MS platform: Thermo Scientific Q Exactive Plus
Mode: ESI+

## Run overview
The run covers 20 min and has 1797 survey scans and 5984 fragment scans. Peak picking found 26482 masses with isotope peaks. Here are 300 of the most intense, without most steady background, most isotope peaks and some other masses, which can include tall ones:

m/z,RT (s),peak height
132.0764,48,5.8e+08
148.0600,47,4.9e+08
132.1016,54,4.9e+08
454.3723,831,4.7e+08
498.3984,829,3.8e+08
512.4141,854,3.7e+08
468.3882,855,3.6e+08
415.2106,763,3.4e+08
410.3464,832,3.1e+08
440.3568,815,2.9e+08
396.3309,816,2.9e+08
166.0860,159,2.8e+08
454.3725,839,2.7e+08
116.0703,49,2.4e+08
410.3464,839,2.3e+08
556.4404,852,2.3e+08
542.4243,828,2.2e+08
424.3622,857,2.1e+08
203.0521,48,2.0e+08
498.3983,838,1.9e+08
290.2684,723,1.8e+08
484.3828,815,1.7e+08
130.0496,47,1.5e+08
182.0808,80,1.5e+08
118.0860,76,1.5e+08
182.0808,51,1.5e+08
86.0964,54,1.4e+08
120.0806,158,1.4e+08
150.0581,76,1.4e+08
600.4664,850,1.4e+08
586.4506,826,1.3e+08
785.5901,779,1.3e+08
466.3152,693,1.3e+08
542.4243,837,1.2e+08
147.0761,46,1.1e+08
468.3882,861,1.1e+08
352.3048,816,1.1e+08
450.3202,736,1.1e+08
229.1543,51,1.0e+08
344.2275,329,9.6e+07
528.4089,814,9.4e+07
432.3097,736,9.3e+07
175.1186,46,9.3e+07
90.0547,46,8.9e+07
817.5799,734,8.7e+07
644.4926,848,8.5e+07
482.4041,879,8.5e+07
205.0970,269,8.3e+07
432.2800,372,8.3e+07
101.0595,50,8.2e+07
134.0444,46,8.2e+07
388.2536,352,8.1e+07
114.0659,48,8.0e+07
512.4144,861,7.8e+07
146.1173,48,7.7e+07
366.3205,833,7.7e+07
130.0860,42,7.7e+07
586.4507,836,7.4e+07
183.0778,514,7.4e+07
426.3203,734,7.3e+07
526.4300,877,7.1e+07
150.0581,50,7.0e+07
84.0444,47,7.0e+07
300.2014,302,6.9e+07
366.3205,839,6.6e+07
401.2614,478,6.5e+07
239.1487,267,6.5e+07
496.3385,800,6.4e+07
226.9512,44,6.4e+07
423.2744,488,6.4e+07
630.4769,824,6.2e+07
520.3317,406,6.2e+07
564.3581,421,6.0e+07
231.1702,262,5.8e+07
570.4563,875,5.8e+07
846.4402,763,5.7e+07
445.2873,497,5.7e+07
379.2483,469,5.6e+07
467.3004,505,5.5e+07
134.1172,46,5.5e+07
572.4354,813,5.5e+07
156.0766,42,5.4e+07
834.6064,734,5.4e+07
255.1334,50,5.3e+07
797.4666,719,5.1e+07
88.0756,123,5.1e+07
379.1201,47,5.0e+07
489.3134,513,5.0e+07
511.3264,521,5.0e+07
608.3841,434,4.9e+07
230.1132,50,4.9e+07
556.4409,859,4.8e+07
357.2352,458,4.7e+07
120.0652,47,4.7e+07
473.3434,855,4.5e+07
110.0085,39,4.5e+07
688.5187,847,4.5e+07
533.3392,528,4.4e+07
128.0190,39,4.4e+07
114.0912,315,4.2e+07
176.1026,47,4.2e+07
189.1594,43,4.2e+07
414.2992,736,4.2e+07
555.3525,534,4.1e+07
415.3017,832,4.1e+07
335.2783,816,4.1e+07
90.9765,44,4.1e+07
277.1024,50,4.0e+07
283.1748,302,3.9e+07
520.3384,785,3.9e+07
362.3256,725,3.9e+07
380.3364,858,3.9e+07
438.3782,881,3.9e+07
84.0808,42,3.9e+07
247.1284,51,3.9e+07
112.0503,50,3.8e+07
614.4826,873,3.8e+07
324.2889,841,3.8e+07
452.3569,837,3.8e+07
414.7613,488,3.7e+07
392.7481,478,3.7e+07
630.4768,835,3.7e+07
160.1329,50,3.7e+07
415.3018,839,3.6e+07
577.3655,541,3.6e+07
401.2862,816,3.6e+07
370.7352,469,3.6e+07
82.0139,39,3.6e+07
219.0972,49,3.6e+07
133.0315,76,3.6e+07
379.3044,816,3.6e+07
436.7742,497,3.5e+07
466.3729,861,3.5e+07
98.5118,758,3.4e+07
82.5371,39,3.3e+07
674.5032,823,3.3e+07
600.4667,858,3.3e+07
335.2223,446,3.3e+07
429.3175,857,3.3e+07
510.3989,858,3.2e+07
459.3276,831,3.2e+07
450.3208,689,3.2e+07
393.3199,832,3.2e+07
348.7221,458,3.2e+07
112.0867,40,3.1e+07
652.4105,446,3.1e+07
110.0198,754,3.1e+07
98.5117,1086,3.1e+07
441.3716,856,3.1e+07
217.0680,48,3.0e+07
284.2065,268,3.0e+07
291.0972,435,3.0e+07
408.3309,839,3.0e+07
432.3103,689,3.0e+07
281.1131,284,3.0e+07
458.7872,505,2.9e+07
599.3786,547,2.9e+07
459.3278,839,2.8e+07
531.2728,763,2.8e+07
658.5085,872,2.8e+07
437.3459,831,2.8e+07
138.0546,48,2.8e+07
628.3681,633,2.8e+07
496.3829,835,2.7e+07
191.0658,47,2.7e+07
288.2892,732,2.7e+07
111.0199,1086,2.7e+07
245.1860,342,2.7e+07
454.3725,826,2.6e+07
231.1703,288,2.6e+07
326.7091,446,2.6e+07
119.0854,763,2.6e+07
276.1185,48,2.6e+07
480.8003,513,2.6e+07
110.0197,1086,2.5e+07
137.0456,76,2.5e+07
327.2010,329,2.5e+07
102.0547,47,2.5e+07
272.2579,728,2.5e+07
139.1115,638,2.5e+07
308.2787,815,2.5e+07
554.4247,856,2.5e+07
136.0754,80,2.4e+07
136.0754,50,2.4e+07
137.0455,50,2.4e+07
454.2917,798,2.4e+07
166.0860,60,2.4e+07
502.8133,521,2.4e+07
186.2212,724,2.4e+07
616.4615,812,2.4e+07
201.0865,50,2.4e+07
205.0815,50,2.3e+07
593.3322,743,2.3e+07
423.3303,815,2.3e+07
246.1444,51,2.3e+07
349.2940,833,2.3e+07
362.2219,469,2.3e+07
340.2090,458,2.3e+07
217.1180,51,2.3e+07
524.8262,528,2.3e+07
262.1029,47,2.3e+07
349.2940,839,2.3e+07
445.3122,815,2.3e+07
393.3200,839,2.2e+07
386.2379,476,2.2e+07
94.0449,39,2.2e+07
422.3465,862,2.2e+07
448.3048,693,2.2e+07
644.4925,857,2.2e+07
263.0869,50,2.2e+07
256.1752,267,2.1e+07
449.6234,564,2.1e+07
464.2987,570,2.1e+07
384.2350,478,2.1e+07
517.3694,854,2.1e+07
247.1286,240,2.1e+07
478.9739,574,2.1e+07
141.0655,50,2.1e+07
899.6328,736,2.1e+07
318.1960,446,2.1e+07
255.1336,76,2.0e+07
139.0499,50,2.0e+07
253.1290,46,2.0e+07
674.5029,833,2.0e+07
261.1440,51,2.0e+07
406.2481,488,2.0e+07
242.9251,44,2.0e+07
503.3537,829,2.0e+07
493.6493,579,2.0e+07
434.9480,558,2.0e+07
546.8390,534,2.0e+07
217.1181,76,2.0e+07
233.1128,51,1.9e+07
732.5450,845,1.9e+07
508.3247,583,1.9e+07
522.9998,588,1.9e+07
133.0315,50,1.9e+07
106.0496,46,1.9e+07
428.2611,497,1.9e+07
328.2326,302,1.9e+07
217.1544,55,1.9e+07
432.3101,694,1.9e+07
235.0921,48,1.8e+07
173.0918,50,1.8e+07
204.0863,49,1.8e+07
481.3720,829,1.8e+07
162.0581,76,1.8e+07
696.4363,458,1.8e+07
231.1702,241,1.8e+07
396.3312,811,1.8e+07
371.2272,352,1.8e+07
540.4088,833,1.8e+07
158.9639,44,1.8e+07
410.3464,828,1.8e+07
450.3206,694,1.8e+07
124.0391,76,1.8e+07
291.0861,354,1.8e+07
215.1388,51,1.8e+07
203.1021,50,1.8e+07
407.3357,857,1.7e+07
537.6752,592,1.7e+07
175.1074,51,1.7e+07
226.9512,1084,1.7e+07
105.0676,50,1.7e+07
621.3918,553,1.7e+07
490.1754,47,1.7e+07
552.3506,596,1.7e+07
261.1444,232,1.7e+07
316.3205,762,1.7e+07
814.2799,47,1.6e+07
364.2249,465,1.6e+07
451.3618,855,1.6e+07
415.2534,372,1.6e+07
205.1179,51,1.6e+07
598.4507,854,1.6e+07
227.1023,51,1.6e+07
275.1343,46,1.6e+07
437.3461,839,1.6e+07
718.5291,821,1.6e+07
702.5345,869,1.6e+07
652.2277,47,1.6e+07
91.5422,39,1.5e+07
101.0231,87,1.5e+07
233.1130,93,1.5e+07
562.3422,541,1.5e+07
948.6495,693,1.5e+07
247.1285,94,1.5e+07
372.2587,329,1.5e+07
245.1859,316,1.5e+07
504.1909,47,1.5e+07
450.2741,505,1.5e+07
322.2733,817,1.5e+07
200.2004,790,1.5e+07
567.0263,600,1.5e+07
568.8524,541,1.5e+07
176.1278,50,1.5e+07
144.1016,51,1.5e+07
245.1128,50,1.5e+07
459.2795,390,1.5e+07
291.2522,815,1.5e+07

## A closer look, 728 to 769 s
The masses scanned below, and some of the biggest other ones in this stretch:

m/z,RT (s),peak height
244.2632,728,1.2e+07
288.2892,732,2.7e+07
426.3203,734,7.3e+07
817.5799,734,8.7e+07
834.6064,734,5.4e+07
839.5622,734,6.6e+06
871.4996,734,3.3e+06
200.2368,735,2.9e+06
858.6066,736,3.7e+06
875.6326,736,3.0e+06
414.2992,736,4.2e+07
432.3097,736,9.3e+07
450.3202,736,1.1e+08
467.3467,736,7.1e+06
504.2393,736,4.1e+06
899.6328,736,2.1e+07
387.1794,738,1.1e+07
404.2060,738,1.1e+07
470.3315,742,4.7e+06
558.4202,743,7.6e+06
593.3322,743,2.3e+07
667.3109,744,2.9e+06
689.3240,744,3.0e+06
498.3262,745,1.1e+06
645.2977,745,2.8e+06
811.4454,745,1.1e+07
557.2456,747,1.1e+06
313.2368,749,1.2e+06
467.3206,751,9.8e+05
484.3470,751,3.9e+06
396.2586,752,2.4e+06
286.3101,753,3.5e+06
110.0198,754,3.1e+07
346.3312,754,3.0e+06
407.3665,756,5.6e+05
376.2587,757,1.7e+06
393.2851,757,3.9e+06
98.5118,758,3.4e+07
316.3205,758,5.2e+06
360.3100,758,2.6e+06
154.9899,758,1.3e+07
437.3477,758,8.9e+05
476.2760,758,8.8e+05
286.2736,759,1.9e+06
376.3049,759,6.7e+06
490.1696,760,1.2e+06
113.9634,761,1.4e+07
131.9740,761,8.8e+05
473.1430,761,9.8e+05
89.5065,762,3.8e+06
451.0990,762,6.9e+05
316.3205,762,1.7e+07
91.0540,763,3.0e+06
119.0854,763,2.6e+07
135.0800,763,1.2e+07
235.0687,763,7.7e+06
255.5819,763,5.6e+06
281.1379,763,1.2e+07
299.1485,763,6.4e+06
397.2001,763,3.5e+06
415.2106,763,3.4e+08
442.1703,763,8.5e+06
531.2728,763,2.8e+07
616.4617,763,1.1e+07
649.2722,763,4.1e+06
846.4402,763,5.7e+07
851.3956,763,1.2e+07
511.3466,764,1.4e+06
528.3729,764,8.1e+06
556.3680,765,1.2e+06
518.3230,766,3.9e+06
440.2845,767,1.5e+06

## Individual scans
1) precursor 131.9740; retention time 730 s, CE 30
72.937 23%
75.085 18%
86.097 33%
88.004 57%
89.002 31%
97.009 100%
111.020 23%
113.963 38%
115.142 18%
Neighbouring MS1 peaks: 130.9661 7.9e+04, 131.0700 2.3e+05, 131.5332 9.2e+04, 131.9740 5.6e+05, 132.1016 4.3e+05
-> Neutral losses: H2O to 113.963. No formula scored well. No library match. The spectrum may be mixed.

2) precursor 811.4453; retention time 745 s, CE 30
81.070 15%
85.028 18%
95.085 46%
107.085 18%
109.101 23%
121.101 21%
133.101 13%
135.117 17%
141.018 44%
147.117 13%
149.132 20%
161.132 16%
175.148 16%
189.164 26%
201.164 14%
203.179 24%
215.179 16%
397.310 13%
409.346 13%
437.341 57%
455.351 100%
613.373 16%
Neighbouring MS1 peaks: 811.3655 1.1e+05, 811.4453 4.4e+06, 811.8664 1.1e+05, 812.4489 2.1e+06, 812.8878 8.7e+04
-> [M+H]+ of C42H66O15; probably Spinasaponin B, CC1(C)CCC2(C(=O)O)CCC3(C)C(=CCC4C5(C)CCC(OC6OC(C(=O)O)C(O)C(OC7OC(CO)C(O)C(O)C7O)C6O)C(C)(CO)C5CCC43C)C2C1 or a near isomer.
Assigned peaks:
m/z 613.373 C36H53O8+
m/z 455.351 C30H47O3+
m/z 437.341 C30H45O2+
m/z 409.346 C29H45O+
m/z 397.310 C27H41O2+
m/z 215.179 C16H23+
m/z 203.179 C15H23+
m/z 201.164 C15H21+
m/z 189.164 C14H21+
m/z 175.148 C13H19+
m/z 161.132 C12H17+
m/z 149.132 C11H17+
m/z 147.117 C11H15+
m/z 141.018 C6H5O4+
m/z 135.117 C10H15+
m/z 121.101 C9H13+
m/z 109.101 C8H13+
m/z 107.085 C8H11+
m/z 95.085 C7H11+
m/z 85.028 C4H5O2+
m/z 81.070 C6H9+

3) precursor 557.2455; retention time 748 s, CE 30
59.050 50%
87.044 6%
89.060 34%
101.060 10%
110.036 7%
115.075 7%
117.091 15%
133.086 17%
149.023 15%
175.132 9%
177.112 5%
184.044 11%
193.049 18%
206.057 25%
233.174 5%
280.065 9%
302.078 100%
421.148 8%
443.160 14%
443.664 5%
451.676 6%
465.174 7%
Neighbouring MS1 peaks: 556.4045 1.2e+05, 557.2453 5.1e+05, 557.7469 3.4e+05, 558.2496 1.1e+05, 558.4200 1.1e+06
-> Low-mass fragments fit 117.091 C6H13O2+, 115.075 C6H11O2+, 101.060 C5H9O2+, 89.060 C4H9O2+, 87.044 C4H7O2+, 59.050 C3H7O+. Possible markers: 89.060 (polyethylene glycol unit). No formula scored well. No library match.

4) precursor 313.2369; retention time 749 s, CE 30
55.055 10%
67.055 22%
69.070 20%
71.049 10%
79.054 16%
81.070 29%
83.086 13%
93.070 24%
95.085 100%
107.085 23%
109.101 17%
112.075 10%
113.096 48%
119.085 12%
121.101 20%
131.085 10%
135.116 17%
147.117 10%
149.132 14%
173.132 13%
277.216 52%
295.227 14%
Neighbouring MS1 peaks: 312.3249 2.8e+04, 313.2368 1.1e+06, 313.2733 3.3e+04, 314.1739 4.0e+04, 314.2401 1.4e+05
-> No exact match. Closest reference: FA 18:2;O ([M+H]+ 297.2424), shifted by +15.9949 (+O). That gives C18H32O4 ([M+H]+). Most simply an extra oxygen (hydroxylated or oxidized form), position undetermined. The formula is firmer than the structure.
Assigned peaks:
m/z 295.227 C18H31O3+
m/z 277.216 C18H29O2+
m/z 149.132 C11H17+
m/z 147.117 C11H15+
m/z 135.116 C10H15+
m/z 131.085 C10H11+
m/z 121.101 C9H13+
m/z 119.085 C9H11+
m/z 113.096 C7H13O+
m/z 109.101 C8H13+
m/z 107.085 C8H11+
m/z 95.085 C7H11+
m/z 93.070 C7H9+
m/z 83.086 C6H11+
m/z 81.070 C6H9+
m/z 79.054 C6H7+
m/z 71.049 C4H7O+
m/z 69.070 C5H9+
m/z 67.055 C5H7+
m/z 55.055 C4H7+

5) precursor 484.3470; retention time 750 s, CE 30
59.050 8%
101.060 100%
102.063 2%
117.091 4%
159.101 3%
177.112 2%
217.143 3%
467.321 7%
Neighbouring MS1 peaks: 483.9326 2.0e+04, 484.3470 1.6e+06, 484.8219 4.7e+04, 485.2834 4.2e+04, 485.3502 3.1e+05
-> C23H50NO9+; most likely C23H46O9 as [M+NH4]+. No structure assigned.
Ranked candidates for C23H46O9 [M+NH4]+:
10% CC(=O)OC(C)COC(C)COC(C)COC(C)COC(C)COC(C)COC(C)CO (in silico)
9% CC(=O)OCC(C)OCC(C)OCC(C)OCC(C)OCC(C)OCC(C)OCC(C)O (in silico)
81% something else
Assigned peaks:
m/z 467.321 C23H47O9+
m/z 101.060 C5H9O2+
m/z 59.050 C3H7O+

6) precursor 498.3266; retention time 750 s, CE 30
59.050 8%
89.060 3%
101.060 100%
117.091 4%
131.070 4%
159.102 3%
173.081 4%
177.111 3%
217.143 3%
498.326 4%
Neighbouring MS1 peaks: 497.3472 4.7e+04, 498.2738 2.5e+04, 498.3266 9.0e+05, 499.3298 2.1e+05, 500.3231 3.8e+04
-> C23H48NO10+; most likely C23H44O10 as [M+NH4]+. No structure assigned.
Ranked candidates for C23H44O10 [M+NH4]+:
7% C=CC(=O)OCCOCCOCCOCCOCCOCCOCCOCCOCCCC
3% C=CCOCCOCCOCCOCCOCCOCCOCCOCCOCCOC=C
90% something else
Assigned peaks:
m/z 498.326 C23H48NO10+ precursor
m/z 101.060 C5H9O2+
m/z 59.050 C3H7O+

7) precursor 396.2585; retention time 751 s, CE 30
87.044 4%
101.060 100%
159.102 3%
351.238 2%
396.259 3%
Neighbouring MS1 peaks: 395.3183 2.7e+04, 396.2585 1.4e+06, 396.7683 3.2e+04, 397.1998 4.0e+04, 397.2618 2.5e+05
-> C18H38NO8+; most likely C18H34O8 as [M+NH4]+. No structure assigned.
Assigned peaks:
m/z 396.259 C18H38NO8+ precursor
m/z 101.060 C5H9O2+
m/z 87.044 C4H7O2+

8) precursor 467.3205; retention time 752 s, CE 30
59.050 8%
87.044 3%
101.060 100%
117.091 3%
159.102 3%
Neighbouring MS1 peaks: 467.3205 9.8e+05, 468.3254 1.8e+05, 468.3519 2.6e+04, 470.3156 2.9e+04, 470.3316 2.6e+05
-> C23H47O9+; most likely C23H46O9 as [M+H]+. No structure assigned.
Ranked candidates for C23H46O9 [M+H]+:
10% CC(=O)OC(C)COC(C)COC(C)COC(C)COC(C)COC(C)COC(C)CO (in silico)
4% CC(=O)OCC(C)OCC(C)OCC(C)OCC(C)OCC(C)OCC(C)OCC(C)O (in silico)
86% something else
Assigned peaks:
m/z 101.060 C5H9O2+
m/z 59.050 C3H7O+

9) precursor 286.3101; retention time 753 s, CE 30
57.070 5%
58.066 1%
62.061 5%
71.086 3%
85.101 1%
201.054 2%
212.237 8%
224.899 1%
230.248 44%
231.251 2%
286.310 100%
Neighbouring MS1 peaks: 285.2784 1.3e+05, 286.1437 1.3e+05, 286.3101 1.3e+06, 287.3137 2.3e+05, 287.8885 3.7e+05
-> Ion formula C18H40NO+; adduct and structure open.
Assigned peaks:
m/z 286.310 C18H40NO+ precursor
m/z 230.248 C14H32NO+
m/z 212.237 C14H30N+
m/z 71.086 C5H11+
m/z 62.061 C2H8NO+
m/z 57.070 C4H9+

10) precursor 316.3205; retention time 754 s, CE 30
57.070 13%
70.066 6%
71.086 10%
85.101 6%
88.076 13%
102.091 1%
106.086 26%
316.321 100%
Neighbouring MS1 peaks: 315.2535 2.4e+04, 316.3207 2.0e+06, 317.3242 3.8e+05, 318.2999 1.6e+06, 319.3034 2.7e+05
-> Ion formula C19H42NO2+; adduct and structure open.
Assigned peaks:
m/z 316.321 C19H42NO2+ precursor
m/z 85.101 C6H13+
m/z 71.086 C5H11+
m/z 57.070 C4H9+

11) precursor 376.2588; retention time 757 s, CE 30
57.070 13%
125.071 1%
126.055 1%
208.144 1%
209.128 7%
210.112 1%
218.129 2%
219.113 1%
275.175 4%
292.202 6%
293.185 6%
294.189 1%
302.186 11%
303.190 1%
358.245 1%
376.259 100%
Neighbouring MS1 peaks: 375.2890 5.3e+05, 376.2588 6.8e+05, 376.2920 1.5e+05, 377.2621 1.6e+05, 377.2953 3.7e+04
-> Ion formula C21H34N3O3+; adduct and structure open. Likely class: Benzene and substituted derivatives.
Assigned peaks:
m/z 376.259 C21H34N3O3+ precursor
m/z 302.186 C17H24N3O2+
m/z 293.185 C16H25N2O3+
m/z 292.202 C16H26N3O2+
m/z 275.175 C16H23N2O2+
m/z 219.113 C12H15N2O2+
m/z 218.129 C12H16N3O+
m/z 210.112 C11H16NO3+
m/z 209.128 C11H17N2O2+
m/z 208.144 C11H18N3O+
m/z 126.055 C6H8NO2+
m/z 125.071 C6H9N2O+
m/z 57.070 C4H9+

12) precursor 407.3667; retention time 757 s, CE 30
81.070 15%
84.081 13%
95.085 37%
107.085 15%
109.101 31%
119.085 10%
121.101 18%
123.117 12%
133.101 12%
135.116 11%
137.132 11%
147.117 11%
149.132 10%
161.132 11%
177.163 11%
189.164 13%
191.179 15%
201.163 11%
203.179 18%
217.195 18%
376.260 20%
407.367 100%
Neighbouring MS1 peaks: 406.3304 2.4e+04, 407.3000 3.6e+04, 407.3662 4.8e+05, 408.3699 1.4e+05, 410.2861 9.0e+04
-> Low-mass fragments fit 161.132 C12H17+, 149.132 C11H17+, 147.117 C11H15+, 137.132 C10H17+, 135.116 C10H15+, 123.117 C9H15+, 121.101 C9H13+, 119.085 C9H11+, 109.101 C8H13+, 107.085 C8H11+, 95.085 C7H11+, 84.081 C5H10N+, 81.070 C6H9+. Possible markers: 84.081 (lysine or pipecolate immonium). No formula scored well. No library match.

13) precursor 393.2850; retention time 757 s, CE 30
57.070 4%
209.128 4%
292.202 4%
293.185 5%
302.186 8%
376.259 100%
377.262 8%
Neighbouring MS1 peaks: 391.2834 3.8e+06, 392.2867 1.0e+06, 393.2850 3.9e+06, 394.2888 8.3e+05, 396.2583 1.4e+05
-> [M+NH4]+ of C21H33N3O3; best candidate, uncertain: CC(C)(C)C(=O)Nc1cc(NC(=O)C(C)(C)C)cc(NC(=O)C(C)(C)C)c1.
Ranked candidates for C21H33N3O3 [M+NH4]+:
67% CC(C)(C)C(=O)Nc1cc(NC(=O)C(C)(C)C)cc(NC(=O)C(C)(C)C)c1
5% N-[3,5-bis(2-methylbutanoylamino)phenyl]-2-methylbutanamide, CCC(C)C(=O)Nc1cc(NC(=O)C(C)CC)cc(NC(=O)C(C)CC)c1
28% something else
Assigned peaks:
m/z 376.259 C21H34N3O3+
m/z 293.185 C16H25N2O3+

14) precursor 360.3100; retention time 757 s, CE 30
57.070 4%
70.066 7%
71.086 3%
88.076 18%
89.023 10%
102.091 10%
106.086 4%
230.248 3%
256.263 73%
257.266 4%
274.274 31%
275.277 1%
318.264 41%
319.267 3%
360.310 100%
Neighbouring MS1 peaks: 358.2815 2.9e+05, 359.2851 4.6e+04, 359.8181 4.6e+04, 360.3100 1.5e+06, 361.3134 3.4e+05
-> Tentative composition C20H42NO4+. Another ion of the same compound would help confirm this.
Assigned peaks:
m/z 360.310 C20H42NO4+ precursor
m/z 318.264 C17H36NO4+
m/z 274.274 C16H36NO2+
m/z 256.263 C16H34NO+
m/z 106.086 C4H12NO2+
m/z 102.091 C5H12NO+
m/z 89.023 C3H5O3+
m/z 88.076 C4H10NO+
m/z 70.066 C4H8N+
m/z 57.070 C4H9+

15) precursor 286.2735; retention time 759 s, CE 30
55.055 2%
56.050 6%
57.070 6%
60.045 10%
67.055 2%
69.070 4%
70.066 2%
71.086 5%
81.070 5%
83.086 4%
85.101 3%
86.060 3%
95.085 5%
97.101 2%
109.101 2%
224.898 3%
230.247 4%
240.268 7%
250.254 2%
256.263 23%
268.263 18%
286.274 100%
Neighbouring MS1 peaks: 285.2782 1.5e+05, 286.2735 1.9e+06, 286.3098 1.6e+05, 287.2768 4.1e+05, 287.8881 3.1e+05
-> Ion formula C17H36NO2+; adduct and structure open. Likely class: Organooxygen compounds.
Assigned peaks:
m/z 286.274 C17H36NO2+ precursor
m/z 268.263 C17H34NO+
m/z 256.263 C16H34NO+
m/z 250.254 C17H32N+
m/z 240.268 C16H34N+
m/z 230.247 C14H32NO+
m/z 109.101 C8H13+
m/z 97.101 C7H13+
m/z 95.085 C7H11+
m/z 86.060 C4H8NO+
m/z 85.101 C6H13+
m/z 83.086 C6H11+
m/z 81.070 C6H9+
m/z 71.086 C5H11+
m/z 70.066 C4H8N+
m/z 69.070 C5H9+
m/z 67.055 C5H7+
m/z 60.045 C2H6NO+
m/z 57.070 C4H9+
m/z 56.050 C3H6N+
m/z 55.055 C4H7+

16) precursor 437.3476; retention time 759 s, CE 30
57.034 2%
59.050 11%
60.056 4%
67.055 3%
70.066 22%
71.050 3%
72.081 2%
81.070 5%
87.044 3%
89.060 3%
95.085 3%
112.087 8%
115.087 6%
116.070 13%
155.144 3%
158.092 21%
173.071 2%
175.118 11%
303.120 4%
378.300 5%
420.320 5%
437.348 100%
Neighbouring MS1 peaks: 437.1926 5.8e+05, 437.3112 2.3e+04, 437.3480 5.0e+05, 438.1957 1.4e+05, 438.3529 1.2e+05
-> C24H45N4O3+; most likely C24H44N4O3 as [M+H]+. No structure assigned.
Assigned peaks:
m/z 437.348 C24H45N4O3+ precursor
m/z 420.320 C24H42N3O3+
m/z 378.300 C23H40NO3+
m/z 175.118 C6H15N4O2+
m/z 173.071 C10H9N2O+
m/z 158.092 C6H12N3O2+
m/z 155.144 C10H19O+
m/z 116.070 C5H10NO2+
m/z 115.087 C5H11N2O+
m/z 112.087 C5H10N3+
m/z 95.085 C7H11+
m/z 87.044 C4H7O2+
m/z 81.070 C6H9+
m/z 72.081 C4H10N+
m/z 71.050 C4H7O+
m/z 70.066 C4H8N+
m/z 67.055 C5H7+
m/z 59.050 C3H7O+
m/z 57.034 C3H5O+

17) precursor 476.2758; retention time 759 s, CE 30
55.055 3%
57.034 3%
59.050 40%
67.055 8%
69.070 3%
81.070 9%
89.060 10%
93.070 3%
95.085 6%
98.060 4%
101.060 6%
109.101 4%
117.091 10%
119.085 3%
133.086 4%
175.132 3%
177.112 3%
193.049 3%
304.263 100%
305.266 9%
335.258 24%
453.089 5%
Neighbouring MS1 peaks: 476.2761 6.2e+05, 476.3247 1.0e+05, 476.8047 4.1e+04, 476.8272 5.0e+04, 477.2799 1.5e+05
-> Tentatively GP-NAE 18:3, CCC=CCC=CCC=CCCCCCCCC(=O)NCCOP(=O)(O)OCC(O)CO or a related isomer (C23H42NO7P, [M+H]+).
Assigned peaks:
m/z 335.258 C21H35O3+
m/z 304.263 C20H34NO+
m/z 117.091 C6H13O2+
m/z 101.060 C5H9O2+
m/z 95.085 C7H11+
m/z 89.060 C4H9O2+
m/z 81.070 C6H9+
m/z 67.055 C5H7+
m/z 59.050 C3H7O+

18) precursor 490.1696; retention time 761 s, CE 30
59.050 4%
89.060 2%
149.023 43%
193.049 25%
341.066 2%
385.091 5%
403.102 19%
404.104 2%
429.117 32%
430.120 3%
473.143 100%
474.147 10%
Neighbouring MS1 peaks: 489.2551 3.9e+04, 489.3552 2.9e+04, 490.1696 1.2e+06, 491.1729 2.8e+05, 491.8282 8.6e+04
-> C24H28NO10+; most likely C24H24O10 as [M+NH4]+. No structure assigned. Likely class: Carboxylic acids and derivatives.
Ranked candidates for C24H24O10 [M+NH4]+:
22% O=C1OCCOCCOC(=O)c2ccc(cc2)C(=O)OCCOCCOC(=O)c2ccc1cc2
13% O=C1OCCOCCOC(=O)c2cccc(c2)C(=O)OCCOCCOC(=O)c2cccc1c2
5% O=C1OCCOCCOC(=O)c2ccccc2C(=O)OCCOCCOC(=O)c2ccccc21
60% something else
Assigned peaks:
m/z 473.143 C24H25O10+
m/z 429.117 C22H21O9+
m/z 403.102 C20H19O9+
m/z 385.091 C20H17O8+
m/z 193.049 C10H9O4+
m/z 149.023 C8H5O3+
m/z 59.050 C3H7O+

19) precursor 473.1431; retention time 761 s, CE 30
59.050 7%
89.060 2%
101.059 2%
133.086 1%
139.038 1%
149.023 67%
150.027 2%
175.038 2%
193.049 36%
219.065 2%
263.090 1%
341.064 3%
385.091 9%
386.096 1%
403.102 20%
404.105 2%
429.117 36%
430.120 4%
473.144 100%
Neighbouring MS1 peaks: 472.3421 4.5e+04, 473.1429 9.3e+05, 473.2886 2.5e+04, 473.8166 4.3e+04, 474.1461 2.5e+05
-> Appears at about the same time as scan 18, and together they fit one molecule, C24H24O10, as [M+NH4]+ there and [M+H]+ here. Tentatively O=C1OCCOCCOC(=O)c2cccc(c2)C(=O)OCCOCCOC(=O)c2cccc1c2 or a related isomer (C24H24O10, [M+H]+).
Assigned peaks:
m/z 473.144 C24H25O10+ precursor
m/z 429.117 C22H21O9+
m/z 403.102 C20H19O9+
m/z 385.091 C20H17O8+
m/z 341.064 C18H13O7+
m/z 193.049 C10H9O4+
m/z 149.023 C8H5O3+
m/z 59.050 C3H7O+

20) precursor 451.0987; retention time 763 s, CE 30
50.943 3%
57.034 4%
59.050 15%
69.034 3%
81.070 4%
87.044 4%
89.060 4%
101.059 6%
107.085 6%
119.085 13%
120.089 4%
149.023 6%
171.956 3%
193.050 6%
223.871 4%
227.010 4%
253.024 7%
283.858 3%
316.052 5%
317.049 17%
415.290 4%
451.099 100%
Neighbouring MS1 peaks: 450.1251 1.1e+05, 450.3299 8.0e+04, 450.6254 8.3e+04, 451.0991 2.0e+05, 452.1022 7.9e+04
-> C22H20NaO9+; most likely C22H20O9 as [M+Na]+. No structure assigned. Another ion of the same compound would help confirm this.
Assigned peaks:
m/z 451.099 C22H20NaO9+ precursor
m/z 193.050 C10H9O4+
m/z 149.023 C8H5O3+
m/z 119.085 C9H11+
m/z 107.085 C8H11+
m/z 101.059 C5H9O2+
m/z 89.060 C4H9O2+
m/z 87.044 C4H7O2+
m/z 81.070 C6H9+
m/z 69.034 C4H5O+
m/z 59.050 C3H7O+
m/z 57.034 C3H5O+

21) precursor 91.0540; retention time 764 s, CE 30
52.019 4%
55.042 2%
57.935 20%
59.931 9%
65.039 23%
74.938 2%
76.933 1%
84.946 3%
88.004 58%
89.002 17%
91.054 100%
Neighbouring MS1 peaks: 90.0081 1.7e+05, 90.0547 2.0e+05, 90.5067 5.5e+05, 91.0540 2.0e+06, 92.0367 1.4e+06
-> Tentative composition C7H7+. This scan alone may not settle the call.

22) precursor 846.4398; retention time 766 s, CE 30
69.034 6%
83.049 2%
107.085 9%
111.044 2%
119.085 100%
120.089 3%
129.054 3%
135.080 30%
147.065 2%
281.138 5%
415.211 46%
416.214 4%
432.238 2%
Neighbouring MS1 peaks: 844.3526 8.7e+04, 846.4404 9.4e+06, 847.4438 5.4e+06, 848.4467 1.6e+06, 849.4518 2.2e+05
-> Low-mass fragments fit 135.080 C9H11O+, 119.085 C9H11+, 107.085 C8H11+, 69.034 C4H5O+. No formula scored well. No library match.

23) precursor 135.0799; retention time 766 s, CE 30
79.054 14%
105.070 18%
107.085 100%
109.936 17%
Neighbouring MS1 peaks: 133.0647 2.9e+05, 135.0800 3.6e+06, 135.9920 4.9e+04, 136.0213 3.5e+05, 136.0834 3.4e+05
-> C9H11O+; most likely C9H10O as [M+H]+. No structure assigned. Likely class: Benzene and substituted derivatives.
Ranked candidates for C9H10O [M+H]+:
15% 3,4-Dimethylbenzaldehyde, Cc1ccc(C=O)cc1C
7% 2,4-Dimethylbenzaldehyde, Cc1ccc(C=O)c(C)c1
4% 3,5-Dimethylbenzaldehyde, Cc1cc(C)cc(C=O)c1
74% something else
Assigned peaks:
m/z 107.085 C8H11+
m/z 105.070 C8H9+
m/z 79.054 C6H7+

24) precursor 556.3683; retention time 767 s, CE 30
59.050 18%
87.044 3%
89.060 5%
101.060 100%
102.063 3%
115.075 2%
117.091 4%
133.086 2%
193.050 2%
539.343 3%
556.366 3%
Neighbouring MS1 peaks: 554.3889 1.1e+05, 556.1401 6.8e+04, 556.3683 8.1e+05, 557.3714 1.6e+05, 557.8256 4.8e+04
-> C26H54NO11+; most likely C26H50O11 as [M+NH4]+. No structure assigned.
Assigned peaks:
m/z 556.366 C26H54NO11+ precursor
m/z 117.091 C6H13O2+
m/z 101.060 C5H9O2+
m/z 89.060 C4H9O2+
m/z 59.050 C3H7O+

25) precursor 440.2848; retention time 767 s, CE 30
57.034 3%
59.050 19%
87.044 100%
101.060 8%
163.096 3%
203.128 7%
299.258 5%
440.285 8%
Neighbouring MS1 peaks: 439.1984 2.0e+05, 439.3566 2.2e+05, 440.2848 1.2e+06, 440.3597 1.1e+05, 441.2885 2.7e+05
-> Formula only (level 4): C20H38O9, [M+NH4]+.
Assigned peaks:
m/z 440.285 C20H42NO9+ precursor
m/z 299.258 C18H35O3+
m/z 203.128 C10H19O4+
m/z 101.060 C5H9O2+
m/z 87.044 C4H7O2+
m/z 59.050 C3H7O+

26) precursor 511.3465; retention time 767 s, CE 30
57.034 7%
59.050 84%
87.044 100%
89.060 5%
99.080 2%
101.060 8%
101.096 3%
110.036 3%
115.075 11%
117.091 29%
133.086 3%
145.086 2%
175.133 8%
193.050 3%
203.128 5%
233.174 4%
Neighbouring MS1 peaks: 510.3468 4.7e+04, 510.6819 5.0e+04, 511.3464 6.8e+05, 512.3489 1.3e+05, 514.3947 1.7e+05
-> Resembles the [M+H]+ spectrum of PPG (9) (CC(O)COC(C)COC(C)COC(C)COC(C)COC(C)COC(C)COC(C)COC(C)CO, m/z 541.3946); the precursor differs by -C2H6. Formula C25H50O10, [M+H]+. The formula is firmer than the structure.
Assigned peaks:
m/z 233.174 C12H25O4+
m/z 203.128 C10H19O4+
m/z 175.133 C9H19O3+
m/z 145.086 C7H13O3+
m/z 117.091 C6H13O2+
m/z 115.075 C6H11O2+
m/z 101.096 C6H13O+
m/z 99.080 C6H11O+
m/z 87.044 C4H7O2+
m/z 59.050 C3H7O+
m/z 57.034 C3H5O+

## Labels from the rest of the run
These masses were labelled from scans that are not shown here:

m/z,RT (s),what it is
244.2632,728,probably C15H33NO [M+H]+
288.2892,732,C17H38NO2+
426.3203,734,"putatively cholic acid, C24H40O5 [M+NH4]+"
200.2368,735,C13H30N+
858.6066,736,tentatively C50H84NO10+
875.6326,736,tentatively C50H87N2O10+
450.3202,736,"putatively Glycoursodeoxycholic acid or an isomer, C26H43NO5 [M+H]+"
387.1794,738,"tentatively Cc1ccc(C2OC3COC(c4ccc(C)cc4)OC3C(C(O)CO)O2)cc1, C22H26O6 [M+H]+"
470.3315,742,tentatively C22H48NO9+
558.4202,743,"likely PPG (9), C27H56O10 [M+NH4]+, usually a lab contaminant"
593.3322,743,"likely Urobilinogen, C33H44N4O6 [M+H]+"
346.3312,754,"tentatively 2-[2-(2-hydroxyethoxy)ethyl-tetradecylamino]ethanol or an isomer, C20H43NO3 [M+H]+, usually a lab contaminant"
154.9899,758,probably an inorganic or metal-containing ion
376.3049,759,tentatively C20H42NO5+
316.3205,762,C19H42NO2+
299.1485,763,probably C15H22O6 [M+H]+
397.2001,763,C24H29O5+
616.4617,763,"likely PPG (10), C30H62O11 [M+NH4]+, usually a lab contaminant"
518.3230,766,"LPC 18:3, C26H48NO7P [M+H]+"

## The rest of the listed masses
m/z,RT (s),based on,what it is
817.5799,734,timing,probably [2M+H]+ of the molecule that gives 426.3203 (putatively cholic acid)
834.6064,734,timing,probably [2M+NH4]+ of the molecule that gives 426.3203 (putatively cholic acid)
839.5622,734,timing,probably [2M+Na]+ of the molecule that gives 426.3203 (putatively cholic acid)
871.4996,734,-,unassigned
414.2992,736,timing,probably [M+H-2H2O]+ of the molecule that gives 450.3202 (putatively Glycoursodeoxycholic acid or an isomer)
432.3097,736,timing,probably [M+H-H2O]+ of the molecule that gives 450.3202 (putatively Glycoursodeoxycholic acid or an isomer)
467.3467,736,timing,probably [M+NH4]+ of the molecule that gives 450.3202 (putatively Glycoursodeoxycholic acid or an isomer)
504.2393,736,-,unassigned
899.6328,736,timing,probably [2M+H]+ of the molecule that gives 450.3202 (putatively Glycoursodeoxycholic acid or an isomer)
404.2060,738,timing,probably [M+NH4]+ of the molecule that gives 387.1794 (C22H26O6)
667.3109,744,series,"likely an ethoxylated polymer, one of a series with steps of C2H4O"
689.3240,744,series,"likely an ethoxylated polymer, one of a series with steps of C2H4O"
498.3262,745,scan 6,probably C23H44O10 [M+NH4]+
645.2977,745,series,"likely an ethoxylated polymer, one of a series with steps of C2H4O"
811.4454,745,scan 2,"likely Spinasaponin B or an isomer, C42H66O15 [M+H]+"
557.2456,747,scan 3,unassigned
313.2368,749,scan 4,probably C18H32O4 [M+H]+
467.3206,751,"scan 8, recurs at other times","probably C23H46O9 [M+H]+ (perhaps background, or a peak's tail)"
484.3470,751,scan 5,probably C23H46O9 [M+NH4]+
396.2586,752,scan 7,probably C18H34O8 [M+NH4]+
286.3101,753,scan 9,C18H40NO+
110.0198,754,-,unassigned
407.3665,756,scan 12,unassigned
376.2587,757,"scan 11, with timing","probably [M+H]+ of the molecule that gives 393.2851 (C21H33N3O3), usually a lab contaminant"
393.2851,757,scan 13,"tentatively CC(C)(C)C(=O)Nc1cc(NC(=O)C(C)(C)C)cc(NC(=O)C(C)(C)C)c1, C21H33N3O3 [M+NH4]+, usually a lab contaminant"
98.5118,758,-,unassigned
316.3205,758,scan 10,C19H42NO2+
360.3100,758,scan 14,tentatively C20H42NO4+
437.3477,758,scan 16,probably C24H44N4O3 [M+H]+
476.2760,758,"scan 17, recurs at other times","tentatively GP-NAE 18:3 or an isomer, C23H42NO7P [M+H]+ (perhaps background, or a peak's tail)"
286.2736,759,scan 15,C17H36NO2+
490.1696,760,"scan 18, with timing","probably [M+NH4]+ of the molecule that gives 473.1430 (C24H24O10), usually a lab contaminant"
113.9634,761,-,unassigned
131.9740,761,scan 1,unassigned
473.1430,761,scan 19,"tentatively O=C1OCCOCCOC(=O)c2cccc(c2)C(=O)OCCOCCOC(=O)c2cccc1c2 or an isomer, C24H24O10 [M+H]+, usually a lab contaminant"
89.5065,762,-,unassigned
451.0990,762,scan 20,probably C22H20O9 [M+Na]+
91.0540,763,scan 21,tentatively C7H7+
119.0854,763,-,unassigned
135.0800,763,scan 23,probably C9H10O [M+H]+
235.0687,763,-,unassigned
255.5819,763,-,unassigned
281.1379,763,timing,probably [M+H-H2O]+ of the molecule that gives 299.1485 (C15H22O6)
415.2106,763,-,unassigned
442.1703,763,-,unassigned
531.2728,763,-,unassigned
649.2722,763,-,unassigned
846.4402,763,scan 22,unassigned
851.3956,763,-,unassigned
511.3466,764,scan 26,probably C25H50O10 [M+H]+
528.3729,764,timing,probably [M+NH4]+ of the molecule that gives 511.3466 (C25H50O10)
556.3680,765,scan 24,probably C26H50O11 [M+NH4]+
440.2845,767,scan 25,probably C20H38O9 [M+NH4]+

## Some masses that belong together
- At 734 s, 4 masses probably come from one molecule, putatively cholic acid (C24H40O5): 426.3203 [M+NH4]+, 817.5799 [2M+H]+, 839.5622 [2M+Na]+ and 834.6064 [2M+NH4]+.
- At 736 s, 5 masses probably come from one molecule, putatively Glycoursodeoxycholic acid or an isomer (C26H43NO5): 450.3202 [M+H]+, 467.3467 [M+NH4]+, 432.3097 [M+H-H2O]+, 414.2992 [M+H-2H2O]+ and 899.6328 [2M+H]+.
- At 738 s, 2 masses probably come from one molecule, tentatively Cc1ccc(C2OC3COC(c4ccc(C)cc4)OC3C(C(O)CO)O2)cc1 (C22H26O6): 387.1794 [M+H]+ and 404.2060 [M+NH4]+.
- At 757 s, 2 masses probably come from one molecule, tentatively CC(C)(C)C(=O)Nc1cc(NC(=O)C(C)(C)C)cc(NC(=O)C(C)(C)C)c1 (C21H33N3O3), usually a lab contaminant: 393.2851 [M+NH4]+ and 376.2587 [M+H]+.
- At 761 s, 2 masses probably come from one molecule, tentatively O=C1OCCOCCOC(=O)c2cccc(c2)C(=O)OCCOCCOC(=O)c2cccc1c2 or an isomer (C24H24O10), usually a lab contaminant: 473.1430 [M+H]+ and 490.1696 [M+NH4]+.
- At 763 s, 2 masses probably come from one molecule, C15H22O6: 299.1485 [M+H]+ and 281.1379 [M+H-H2O]+.
- At 764 s, 2 masses probably come from one molecule, C25H50O10: 511.3466 [M+H]+ and 528.3729 [M+NH4]+.